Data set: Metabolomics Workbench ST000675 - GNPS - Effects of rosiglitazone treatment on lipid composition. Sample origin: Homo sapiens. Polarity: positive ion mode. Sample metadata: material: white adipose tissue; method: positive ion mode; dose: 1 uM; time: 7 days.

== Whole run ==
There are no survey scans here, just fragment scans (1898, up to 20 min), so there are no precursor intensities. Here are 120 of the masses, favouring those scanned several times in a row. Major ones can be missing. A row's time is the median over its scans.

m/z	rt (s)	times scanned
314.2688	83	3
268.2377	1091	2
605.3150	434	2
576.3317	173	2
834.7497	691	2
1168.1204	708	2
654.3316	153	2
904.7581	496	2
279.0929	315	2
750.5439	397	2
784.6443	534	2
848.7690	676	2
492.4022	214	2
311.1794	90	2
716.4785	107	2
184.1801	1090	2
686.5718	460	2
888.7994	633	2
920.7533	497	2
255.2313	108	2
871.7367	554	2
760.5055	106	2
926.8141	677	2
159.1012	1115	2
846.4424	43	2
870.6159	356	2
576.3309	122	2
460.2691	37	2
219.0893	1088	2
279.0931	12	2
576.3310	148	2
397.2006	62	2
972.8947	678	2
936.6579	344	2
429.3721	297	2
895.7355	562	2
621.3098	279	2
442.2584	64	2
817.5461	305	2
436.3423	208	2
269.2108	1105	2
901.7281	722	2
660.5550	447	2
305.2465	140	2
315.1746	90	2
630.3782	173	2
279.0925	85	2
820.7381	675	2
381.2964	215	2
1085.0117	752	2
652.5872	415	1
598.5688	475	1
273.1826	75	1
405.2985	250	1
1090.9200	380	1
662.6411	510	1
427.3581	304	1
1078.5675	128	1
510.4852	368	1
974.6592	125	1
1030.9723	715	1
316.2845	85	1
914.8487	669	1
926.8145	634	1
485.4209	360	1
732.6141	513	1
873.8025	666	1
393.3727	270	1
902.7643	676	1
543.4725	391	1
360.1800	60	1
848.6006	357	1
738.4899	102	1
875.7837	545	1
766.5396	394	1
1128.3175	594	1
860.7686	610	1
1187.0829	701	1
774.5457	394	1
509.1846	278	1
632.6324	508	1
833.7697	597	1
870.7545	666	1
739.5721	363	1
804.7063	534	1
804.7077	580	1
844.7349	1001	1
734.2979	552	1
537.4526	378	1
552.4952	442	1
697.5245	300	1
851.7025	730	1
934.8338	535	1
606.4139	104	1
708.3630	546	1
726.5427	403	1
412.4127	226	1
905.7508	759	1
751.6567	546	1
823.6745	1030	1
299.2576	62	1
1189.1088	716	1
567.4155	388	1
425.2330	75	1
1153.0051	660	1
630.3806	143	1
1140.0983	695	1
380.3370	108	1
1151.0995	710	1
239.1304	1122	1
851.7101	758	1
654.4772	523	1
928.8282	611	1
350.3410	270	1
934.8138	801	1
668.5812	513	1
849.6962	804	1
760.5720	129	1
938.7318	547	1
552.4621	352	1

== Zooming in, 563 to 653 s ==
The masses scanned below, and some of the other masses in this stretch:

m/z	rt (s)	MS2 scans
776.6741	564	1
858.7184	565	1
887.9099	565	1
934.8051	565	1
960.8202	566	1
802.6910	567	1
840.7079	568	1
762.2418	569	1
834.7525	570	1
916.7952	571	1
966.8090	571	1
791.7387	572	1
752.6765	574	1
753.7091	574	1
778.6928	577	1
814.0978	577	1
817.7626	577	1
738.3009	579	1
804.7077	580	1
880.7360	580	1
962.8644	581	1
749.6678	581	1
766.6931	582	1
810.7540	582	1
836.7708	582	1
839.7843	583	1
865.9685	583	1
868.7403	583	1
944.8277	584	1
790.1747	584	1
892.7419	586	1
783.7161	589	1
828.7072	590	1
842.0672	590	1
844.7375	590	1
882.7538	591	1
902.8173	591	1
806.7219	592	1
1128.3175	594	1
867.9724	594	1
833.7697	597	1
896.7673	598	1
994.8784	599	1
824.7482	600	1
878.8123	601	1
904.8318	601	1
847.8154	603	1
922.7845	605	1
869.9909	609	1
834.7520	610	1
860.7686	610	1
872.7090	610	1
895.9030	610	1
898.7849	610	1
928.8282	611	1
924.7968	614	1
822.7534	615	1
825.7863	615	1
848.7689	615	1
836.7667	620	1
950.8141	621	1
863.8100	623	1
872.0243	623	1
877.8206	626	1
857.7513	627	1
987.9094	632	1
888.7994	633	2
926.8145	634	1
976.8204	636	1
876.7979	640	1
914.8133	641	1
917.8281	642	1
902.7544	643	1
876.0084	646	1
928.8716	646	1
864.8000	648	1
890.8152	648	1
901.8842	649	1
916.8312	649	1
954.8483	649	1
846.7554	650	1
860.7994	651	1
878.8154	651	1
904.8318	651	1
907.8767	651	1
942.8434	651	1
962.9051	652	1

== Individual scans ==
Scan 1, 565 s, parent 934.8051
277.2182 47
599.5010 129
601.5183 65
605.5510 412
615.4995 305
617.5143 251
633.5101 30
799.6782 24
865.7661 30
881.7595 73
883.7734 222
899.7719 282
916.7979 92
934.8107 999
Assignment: Ion formula C57H108NO8+; adduct and structure open. Likely class: Glycerolipids.
Peaks:
934.8107: C57H108NO8+ (precursor)
916.7979: C57H106NO7+ (H2O lost)
899.7719: C57H103O7+ (H2O + NH3 lost)
881.7595: C57H101O6+ (2 H2O + NH3 lost)
633.5101: C39H69O6+
617.5143: C39H69O5+
605.5510: C39H73O4+
601.5183: C39H69O4+
277.2182: C18H29O2+

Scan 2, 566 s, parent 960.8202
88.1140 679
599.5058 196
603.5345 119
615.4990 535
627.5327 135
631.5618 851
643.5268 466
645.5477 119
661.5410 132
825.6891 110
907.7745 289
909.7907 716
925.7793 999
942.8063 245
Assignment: Tentative composition C59H110NO8+.

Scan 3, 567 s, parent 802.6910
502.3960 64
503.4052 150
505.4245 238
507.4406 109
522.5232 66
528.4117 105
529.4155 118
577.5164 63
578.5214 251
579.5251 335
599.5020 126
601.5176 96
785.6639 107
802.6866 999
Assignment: Ion formula C50H92NO6+; adduct and structure open. Likely class: Glycerolipids.
Peaks:
802.6866: C50H92NO6+ (precursor)
785.6639: C50H89O6+ (NH3 lost)
601.5176: C39H69O4+
599.5020: C39H67O4+
577.5164: C37H69O4+
529.4155: C33H55NO4+•
522.5232: C34H68NO2+
507.4406: C32H59O4+
505.4245: C32H57O4+

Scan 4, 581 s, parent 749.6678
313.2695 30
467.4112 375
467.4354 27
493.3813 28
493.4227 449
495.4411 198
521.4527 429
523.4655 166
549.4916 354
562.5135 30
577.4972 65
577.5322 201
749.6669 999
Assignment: Tentative composition C47H89O6+. This ion alone may not settle the call.
Peaks:
749.6669: C47H89O6+ (precursor)
549.4916: C35H65O4+
495.4411: C31H59O4+
493.4227: C31H57O4+
467.4112: C29H55O4+

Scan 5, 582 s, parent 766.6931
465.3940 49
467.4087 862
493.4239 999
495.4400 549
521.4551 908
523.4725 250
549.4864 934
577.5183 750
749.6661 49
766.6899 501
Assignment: triacylglycerol; TG 44:1; C47H88O6; [M+NH4]+.
Peaks:
766.6899: C47H92NO6+ (precursor)
749.6661: C47H89O6+ (NH3 lost)
577.5183: C37H69O4+ (C10H23NO2 lost)
549.4864: C35H65O4+
523.4725: C33H63O4+
521.4551: C33H61O4+
495.4400: C31H59O4+
493.4239: C31H57O4+
467.4087: C29H55O4+
465.3940: C29H53O4+

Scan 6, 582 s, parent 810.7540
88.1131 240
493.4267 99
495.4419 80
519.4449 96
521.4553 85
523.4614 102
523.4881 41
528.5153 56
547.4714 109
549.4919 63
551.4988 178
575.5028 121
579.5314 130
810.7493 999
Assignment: Ion formula C50H100NO6+; adduct and structure open.

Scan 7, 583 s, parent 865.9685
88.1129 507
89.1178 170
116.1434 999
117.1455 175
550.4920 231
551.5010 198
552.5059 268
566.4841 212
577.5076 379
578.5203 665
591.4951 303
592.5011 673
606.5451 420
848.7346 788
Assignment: Low-mass fragments fit 116.1434 C7H18N+, 88.1129 C5H14N+. Formula: undetermined. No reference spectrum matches.

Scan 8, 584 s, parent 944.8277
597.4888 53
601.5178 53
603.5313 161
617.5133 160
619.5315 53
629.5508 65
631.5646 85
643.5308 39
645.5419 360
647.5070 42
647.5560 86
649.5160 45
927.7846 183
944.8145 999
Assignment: Ion formula C59H110NO7+; adduct and structure open. Likely class: Glycerolipids.
Peaks:
645.5419: C41H73O5+
643.5308: C41H71O5+
631.5646: C41H75O4+
629.5508: C41H73O4+
619.5315: C39H71O5+
617.5133: C39H69O5+
603.5313: C39H71O4+
601.5178: C39H69O4+

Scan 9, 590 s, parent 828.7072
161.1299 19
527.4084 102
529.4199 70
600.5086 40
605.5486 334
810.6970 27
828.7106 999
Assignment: Tentative composition C50H95NNaO6+. This ion alone may not settle the call.
Peaks:
828.7106: C50H95NNaO6+ (precursor)
810.6970: C50H93NNaO5+ (H2O lost)
529.4199: C32H58NaO4+
527.4084: C32H56NaO4+

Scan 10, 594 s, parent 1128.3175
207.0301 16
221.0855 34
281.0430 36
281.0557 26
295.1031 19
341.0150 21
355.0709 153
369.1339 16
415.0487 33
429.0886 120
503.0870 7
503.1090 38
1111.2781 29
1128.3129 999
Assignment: Reads as siloxane background ion.

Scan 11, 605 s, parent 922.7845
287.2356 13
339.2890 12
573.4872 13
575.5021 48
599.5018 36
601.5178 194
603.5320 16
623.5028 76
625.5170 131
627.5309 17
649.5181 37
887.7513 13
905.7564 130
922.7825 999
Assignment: Level 3: TG 56:7 | C59H100O6 | [M+NH4]+.
Peaks:
922.7825: C59H104NO6+ (precursor)
905.7564: C59H101O6+ (NH3 lost)
887.7513: C59H99O5+ (H2O + NH3 lost)
649.5181: C43H69O4+
625.5170: C41H69O4+
623.5028: C41H67O4+
603.5320: C39H71O4+
601.5178: C39H69O4+
599.5018: C39H67O4+
575.5021: C37H67O4+
573.4872: C37H65O4+
339.2890: C21H39O3+
287.2356: C20H31O+

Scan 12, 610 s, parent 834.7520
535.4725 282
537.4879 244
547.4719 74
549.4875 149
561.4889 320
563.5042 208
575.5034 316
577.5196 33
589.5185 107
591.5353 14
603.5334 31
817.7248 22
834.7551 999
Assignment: Lipid: TG 49:2 (C52H96O6, [M+NH4]+).
Peaks:
834.7551: C52H100NO6+ (precursor)
817.7248: C52H97O6+ (NH3 lost)
603.5334: C39H71O4+
591.5353: C38H71O4+
589.5185: C38H69O4+
577.5196: C37H69O4+
575.5034: C37H67O4+
563.5042: C36H67O4+
561.4889: C36H65O4+
549.4875: C35H65O4+
547.4719: C35H63O4+
537.4879: C34H65O4+
535.4725: C34H63O4+

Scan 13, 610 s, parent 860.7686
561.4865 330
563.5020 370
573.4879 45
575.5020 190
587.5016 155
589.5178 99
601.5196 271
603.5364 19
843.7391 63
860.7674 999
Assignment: Level 3: TG 51:3 | C54H98O6 | [M+NH4]+.
Peaks:
860.7674: C54H102NO6+ (precursor)
843.7391: C54H99O6+ (NH3 lost)
603.5364: C39H71O4+
601.5196: C39H69O4+
589.5178: C38H69O4+
587.5016: C38H67O4+
575.5020: C37H67O4+
573.4879: C37H65O4+
563.5020: C36H67O4+
561.4865: C36H65O4+

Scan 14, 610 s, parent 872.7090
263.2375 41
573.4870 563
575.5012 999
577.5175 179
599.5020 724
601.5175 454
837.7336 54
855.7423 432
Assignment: Tentative composition C52H99KNO6+. This ion alone may not settle the call.
Peaks:
601.5175: C39H69O4+
577.5175: C37H69O4+
575.5012: C37H67O4+
573.4870: C37H65O4+
263.2375: C18H31O+

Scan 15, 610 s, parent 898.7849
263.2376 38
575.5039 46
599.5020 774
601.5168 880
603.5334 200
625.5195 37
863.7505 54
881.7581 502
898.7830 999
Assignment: triacylglycerol; TG 54:5; C57H100O6; [M+NH4]+.
Peaks:
898.7830: C57H104NO6+ (precursor)
881.7581: C57H101O6+ (NH3 lost)
863.7505: C57H99O5+ (H2O + NH3 lost)
625.5195: C41H69O4+
603.5334: C39H71O4+
601.5168: C39H69O4+
599.5020: C39H67O4+
575.5039: C37H67O4+
263.2376: C18H31O+

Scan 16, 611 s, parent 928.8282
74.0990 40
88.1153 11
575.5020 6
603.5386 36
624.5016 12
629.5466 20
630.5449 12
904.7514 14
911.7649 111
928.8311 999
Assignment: Lipid: TG 56:4 (C59H106O6, [M+NH4]+).
Peaks:
928.8311: C59H110NO6+ (precursor)
630.5449: C40H72NO4+
629.5466: C41H73O4+
603.5386: C39H71O4+
575.5020: C37H67O4+

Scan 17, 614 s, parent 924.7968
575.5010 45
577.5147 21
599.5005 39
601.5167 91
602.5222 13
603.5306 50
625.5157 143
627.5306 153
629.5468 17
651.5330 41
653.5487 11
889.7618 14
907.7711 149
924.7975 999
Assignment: triacylglycerol; TG 56:6; C59H102O6; [M+NH4]+.
Peaks:
924.7975: C59H106NO6+ (precursor)
907.7711: C59H103O6+ (NH3 lost)
889.7618: C59H101O5+ (H2O + NH3 lost)
653.5487: C43H73O4+
651.5330: C43H71O4+
629.5468: C41H73O4+
625.5157: C41H69O4+
601.5167: C39H69O4+
599.5005: C39H67O4+
575.5010: C37H67O4+

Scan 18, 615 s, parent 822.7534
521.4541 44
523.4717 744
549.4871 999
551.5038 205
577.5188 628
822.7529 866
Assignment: triacylglycerol; TG 48:1; C51H96O6; [M+NH4]+. Sum composition; the individual chains are not resolved.
Peaks:
822.7529: C51H100NO6+ (precursor)
577.5188: C37H69O4+
551.5038: C35H67O4+
549.4871: C35H65O4+
523.4717: C33H63O4+
521.4541: C33H61O4+

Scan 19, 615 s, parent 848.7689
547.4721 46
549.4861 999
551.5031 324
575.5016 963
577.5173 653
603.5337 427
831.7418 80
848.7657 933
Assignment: Level 3: TG 50:2 | C53H98O6 | [M+NH4]+.
Peaks:
848.7657: C53H102NO6+ (precursor)
831.7418: C53H99O6+ (NH3 lost)
603.5337: C39H71O4+
577.5173: C37H69O4+
575.5016: C37H67O4+
551.5031: C35H67O4+
549.4861: C35H65O4+
547.4721: C35H63O4+

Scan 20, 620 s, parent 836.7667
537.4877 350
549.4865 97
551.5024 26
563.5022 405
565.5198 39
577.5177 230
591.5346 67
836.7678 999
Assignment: Lipid: TG 49:1 (C52H98O6, [M+NH4]+).
Peaks:
836.7678: C52H102NO6+ (precursor)
591.5346: C38H71O4+
577.5177: C37H69O4+
565.5198: C36H69O4+
563.5022: C36H67O4+
551.5024: C35H67O4+
549.4865: C35H65O4+
537.4877: C34H65O4+

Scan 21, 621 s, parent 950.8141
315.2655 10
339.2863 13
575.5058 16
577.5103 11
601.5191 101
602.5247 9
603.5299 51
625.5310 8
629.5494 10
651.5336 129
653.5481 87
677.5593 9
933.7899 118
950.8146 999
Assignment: [M+NH4]+ of TG 58:7, C61H104O6 (rule-based lipid annotation). Only the total of carbons and double bonds is known.
Peaks:
950.8146: C61H108NO6+ (precursor)
933.7899: C61H105O6+ (NH3 lost)
653.5481: C43H73O4+
651.5336: C43H71O4+
629.5494: C41H73O4+
601.5191: C39H69O4+
575.5058: C37H67O4+

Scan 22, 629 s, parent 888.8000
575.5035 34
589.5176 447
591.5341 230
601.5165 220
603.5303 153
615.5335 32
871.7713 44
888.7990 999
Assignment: Level 3: TG 53:3 | C56H102O6 | [M+NH4]+.
Peaks:
888.7990: C56H106NO6+ (precursor)
871.7713: C56H103O6+ (NH3 lost)
615.5335: C40H71O4+
601.5165: C39H69O4+
591.5341: C38H71O4+
589.5176: C38H69O4+
575.5035: C37H67O4+

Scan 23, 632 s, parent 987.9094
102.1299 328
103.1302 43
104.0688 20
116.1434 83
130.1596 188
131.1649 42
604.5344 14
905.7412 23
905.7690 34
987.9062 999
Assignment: Tentative composition C63H120NO6+. The selected precursor is its M+1 isotope peak.

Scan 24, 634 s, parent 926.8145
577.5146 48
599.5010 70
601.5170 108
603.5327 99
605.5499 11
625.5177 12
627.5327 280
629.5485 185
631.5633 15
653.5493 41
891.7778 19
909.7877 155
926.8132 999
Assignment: Lipid: TG 56:5 (C59H104O6, [M+NH4]+).
Peaks:
926.8132: C59H108NO6+ (precursor)
909.7877: C59H105O6+ (NH3 lost)
891.7778: C59H103O5+ (H2O + NH3 lost)
653.5493: C43H73O4+
631.5633: C41H75O4+
629.5485: C41H73O4+
627.5327: C41H71O4+
625.5177: C41H69O4+
605.5499: C39H73O4+
603.5327: C39H71O4+
601.5170: C39H69O4+
599.5010: C39H67O4+

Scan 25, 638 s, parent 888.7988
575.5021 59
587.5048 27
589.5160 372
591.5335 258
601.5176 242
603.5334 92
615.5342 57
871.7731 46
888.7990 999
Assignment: triacylglycerol; TG 53:3; C56H102O6; [M+NH4]+.
Peaks:
888.7990: C56H106NO6+ (precursor)
871.7731: C56H103O6+ (NH3 lost)
615.5342: C40H71O4+
603.5334: C39H71O4+
601.5176: C39H69O4+
591.5335: C38H71O4+
589.5160: C38H69O4+
587.5048: C38H67O4+
575.5021: C37H67O4+

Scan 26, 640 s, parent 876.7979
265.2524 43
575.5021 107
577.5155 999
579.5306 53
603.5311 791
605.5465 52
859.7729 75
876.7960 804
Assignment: [M+NH4]+ of TG 52:2, C55H102O6 (rule-based lipid annotation).
Peaks:
876.7960: C55H106NO6+ (precursor)
859.7729: C55H103O6+ (NH3 lost)
575.5021: C37H67O4+
265.2524: C18H33O+

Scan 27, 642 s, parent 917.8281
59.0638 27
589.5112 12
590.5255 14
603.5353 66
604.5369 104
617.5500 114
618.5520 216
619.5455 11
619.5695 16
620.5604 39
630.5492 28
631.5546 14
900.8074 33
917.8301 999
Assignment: Tentative composition C58H110NO6+. The selected precursor is its M+1 isotope peak.

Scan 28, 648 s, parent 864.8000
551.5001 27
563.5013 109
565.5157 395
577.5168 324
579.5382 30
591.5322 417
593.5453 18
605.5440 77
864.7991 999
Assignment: Level 3: TG 51:1 | C54H102O6 | [M+NH4]+.
Peaks:
864.7991: C54H106NO6+ (precursor)
591.5322: C38H71O4+
579.5382: C37H71O4+
577.5168: C37H69O4+
563.5013: C36H67O4+

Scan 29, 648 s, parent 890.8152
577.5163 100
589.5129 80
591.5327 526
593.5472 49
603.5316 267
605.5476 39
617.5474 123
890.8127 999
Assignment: triacylglycerol; TG 53:2; C56H104O6; [M+NH4]+.
Peaks:
890.8127: C56H108NO6+ (precursor)
617.5474: C40H73O4+
605.5476: C39H73O4+
603.5316: C39H71O4+
593.5472: C38H73O4+
591.5327: C38H71O4+
577.5163: C37H69O4+

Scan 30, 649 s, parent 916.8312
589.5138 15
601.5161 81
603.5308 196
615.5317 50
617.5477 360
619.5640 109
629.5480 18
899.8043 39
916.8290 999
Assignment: Level 3: TG 55:3 | C58H106O6 | [M+NH4]+. Sum composition; the individual chains are not resolved.
Peaks:
916.8290: C58H110NO6+ (precursor)
899.8043: C58H107O6+ (NH3 lost)
629.5480: C41H73O4+
619.5640: C40H75O4+
617.5477: C40H73O4+
615.5317: C40H71O4+
601.5161: C39H69O4+

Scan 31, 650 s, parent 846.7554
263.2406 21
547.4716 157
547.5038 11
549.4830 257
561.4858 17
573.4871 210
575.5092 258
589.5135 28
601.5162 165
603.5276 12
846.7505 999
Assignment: Ion formula C53H100NO6+; adduct and structure open. Likely class: Glycerolipids.
Peaks:
846.7505: C53H100NO6+ (precursor)
601.5162: C39H69O4+
573.4871: C37H65O4+
561.4858: C36H65O4+
547.4716: C35H63O4+

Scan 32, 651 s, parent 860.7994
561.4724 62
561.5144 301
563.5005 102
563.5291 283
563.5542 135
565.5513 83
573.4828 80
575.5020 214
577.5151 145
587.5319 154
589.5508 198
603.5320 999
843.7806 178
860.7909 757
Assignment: Formula: undetermined. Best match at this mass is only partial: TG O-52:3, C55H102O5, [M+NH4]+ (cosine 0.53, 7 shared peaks).

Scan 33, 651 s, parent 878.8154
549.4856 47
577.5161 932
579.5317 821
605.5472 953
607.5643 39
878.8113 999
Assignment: [M+NH4]+ of TG 52:1, C55H104O6 (rule-based lipid annotation).
Peaks:
878.8113: C55H108NO6+ (precursor)
607.5643: C39H75O4+
605.5472: C39H73O4+
579.5317: C37H71O4+
577.5161: C37H69O4+
549.4856: C35H65O4+

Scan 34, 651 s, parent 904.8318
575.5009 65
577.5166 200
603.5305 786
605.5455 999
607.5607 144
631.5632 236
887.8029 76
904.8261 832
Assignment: Level 3: TG 54:2 | C57H106O6 | [M+NH4]+.
Peaks:
904.8261: C57H110NO6+ (precursor)
887.8029: C57H107O6+ (NH3 lost)
631.5632: C41H75O4+
577.5166: C37H69O4+
575.5009: C37H67O4+

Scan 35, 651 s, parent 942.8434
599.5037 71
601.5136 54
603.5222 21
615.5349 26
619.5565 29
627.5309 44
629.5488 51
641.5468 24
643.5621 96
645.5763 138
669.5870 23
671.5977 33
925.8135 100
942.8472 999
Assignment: Ion formula C60H112NO6+; adduct and structure open.

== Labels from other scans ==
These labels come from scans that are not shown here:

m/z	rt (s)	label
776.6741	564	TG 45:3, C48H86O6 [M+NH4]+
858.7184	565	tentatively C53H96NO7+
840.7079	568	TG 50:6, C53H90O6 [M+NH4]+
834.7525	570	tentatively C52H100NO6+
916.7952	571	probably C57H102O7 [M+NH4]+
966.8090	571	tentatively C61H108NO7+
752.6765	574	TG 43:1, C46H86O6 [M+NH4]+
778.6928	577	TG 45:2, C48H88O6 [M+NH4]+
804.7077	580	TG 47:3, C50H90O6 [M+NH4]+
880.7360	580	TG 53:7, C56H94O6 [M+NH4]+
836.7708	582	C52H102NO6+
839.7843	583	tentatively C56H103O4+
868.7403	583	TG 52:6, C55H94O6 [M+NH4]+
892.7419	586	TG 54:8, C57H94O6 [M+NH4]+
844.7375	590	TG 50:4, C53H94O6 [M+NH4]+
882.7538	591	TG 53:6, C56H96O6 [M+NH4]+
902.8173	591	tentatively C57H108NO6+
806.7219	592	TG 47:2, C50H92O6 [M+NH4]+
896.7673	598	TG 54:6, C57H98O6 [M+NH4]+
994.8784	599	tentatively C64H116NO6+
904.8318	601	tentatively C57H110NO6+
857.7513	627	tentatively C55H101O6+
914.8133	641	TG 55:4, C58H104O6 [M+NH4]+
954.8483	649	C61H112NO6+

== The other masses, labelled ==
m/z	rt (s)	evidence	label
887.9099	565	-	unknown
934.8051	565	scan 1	C57H108NO8+
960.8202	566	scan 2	tentatively C59H110NO8+
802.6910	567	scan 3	C50H92NO6+
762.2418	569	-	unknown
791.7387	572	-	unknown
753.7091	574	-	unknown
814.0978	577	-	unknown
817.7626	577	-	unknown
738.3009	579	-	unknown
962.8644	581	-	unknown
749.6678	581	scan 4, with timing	probably [M+H]+ of the molecule that gives 766.6931 (TG 44:1)
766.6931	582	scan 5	TG 44:1, C47H88O6 [M+NH4]+
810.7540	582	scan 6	probably C50H100NO6+
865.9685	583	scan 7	unknown
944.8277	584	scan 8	C59H110NO7+
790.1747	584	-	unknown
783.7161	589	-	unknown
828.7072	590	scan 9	tentatively C50H95NNaO6+
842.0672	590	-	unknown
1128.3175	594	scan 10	probably a siloxane background ion
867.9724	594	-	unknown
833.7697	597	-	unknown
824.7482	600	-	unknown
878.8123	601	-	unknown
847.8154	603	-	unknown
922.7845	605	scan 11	TG 56:7, C59H100O6 [M+NH4]+
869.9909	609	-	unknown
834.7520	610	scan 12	TG 49:2, C52H96O6 [M+NH4]+
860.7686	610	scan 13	TG 51:3, C54H98O6 [M+NH4]+
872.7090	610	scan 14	tentatively C52H99KNO6+
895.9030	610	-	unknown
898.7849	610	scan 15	TG 54:5, C57H100O6 [M+NH4]+
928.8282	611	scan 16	TG 56:4, C59H106O6 [M+NH4]+
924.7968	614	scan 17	TG 56:6, C59H102O6 [M+NH4]+
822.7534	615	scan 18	TG 48:1, C51H96O6 [M+NH4]+
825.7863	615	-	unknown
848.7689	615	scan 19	TG 50:2, C53H98O6 [M+NH4]+
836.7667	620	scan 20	TG 49:1, C52H98O6 [M+NH4]+
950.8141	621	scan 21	TG 58:7, C61H104O6 [M+NH4]+
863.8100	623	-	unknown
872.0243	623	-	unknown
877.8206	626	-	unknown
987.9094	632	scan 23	perhaps an isotope peak of C63H120NO6+
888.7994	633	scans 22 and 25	TG 53:3, C56H102O6 [M+NH4]+
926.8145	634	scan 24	TG 56:5, C59H104O6 [M+NH4]+
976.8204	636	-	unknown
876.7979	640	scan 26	TG 52:2, C55H102O6 [M+NH4]+
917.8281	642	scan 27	perhaps an isotope peak of C58H110NO6+
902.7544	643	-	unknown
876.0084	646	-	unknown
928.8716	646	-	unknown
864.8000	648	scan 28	TG 51:1, C54H102O6 [M+NH4]+
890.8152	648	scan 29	TG 53:2, C56H104O6 [M+NH4]+
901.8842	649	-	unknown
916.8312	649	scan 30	TG 55:3, C58H106O6 [M+NH4]+
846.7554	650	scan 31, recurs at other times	C53H100NO6+ (perhaps background, or a peak's tail)
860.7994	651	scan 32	unknown
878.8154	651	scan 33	TG 52:1, C55H104O6 [M+NH4]+
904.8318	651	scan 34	TG 54:2, C57H106O6 [M+NH4]+
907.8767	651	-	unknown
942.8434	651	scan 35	probably C60H112NO6+
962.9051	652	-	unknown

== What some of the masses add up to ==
- At 582 s, 2 masses probably come from one molecule, TG 44:1 (C47H88O6): 766.6931 [M+NH4]+ and 749.6678 [M+H]+.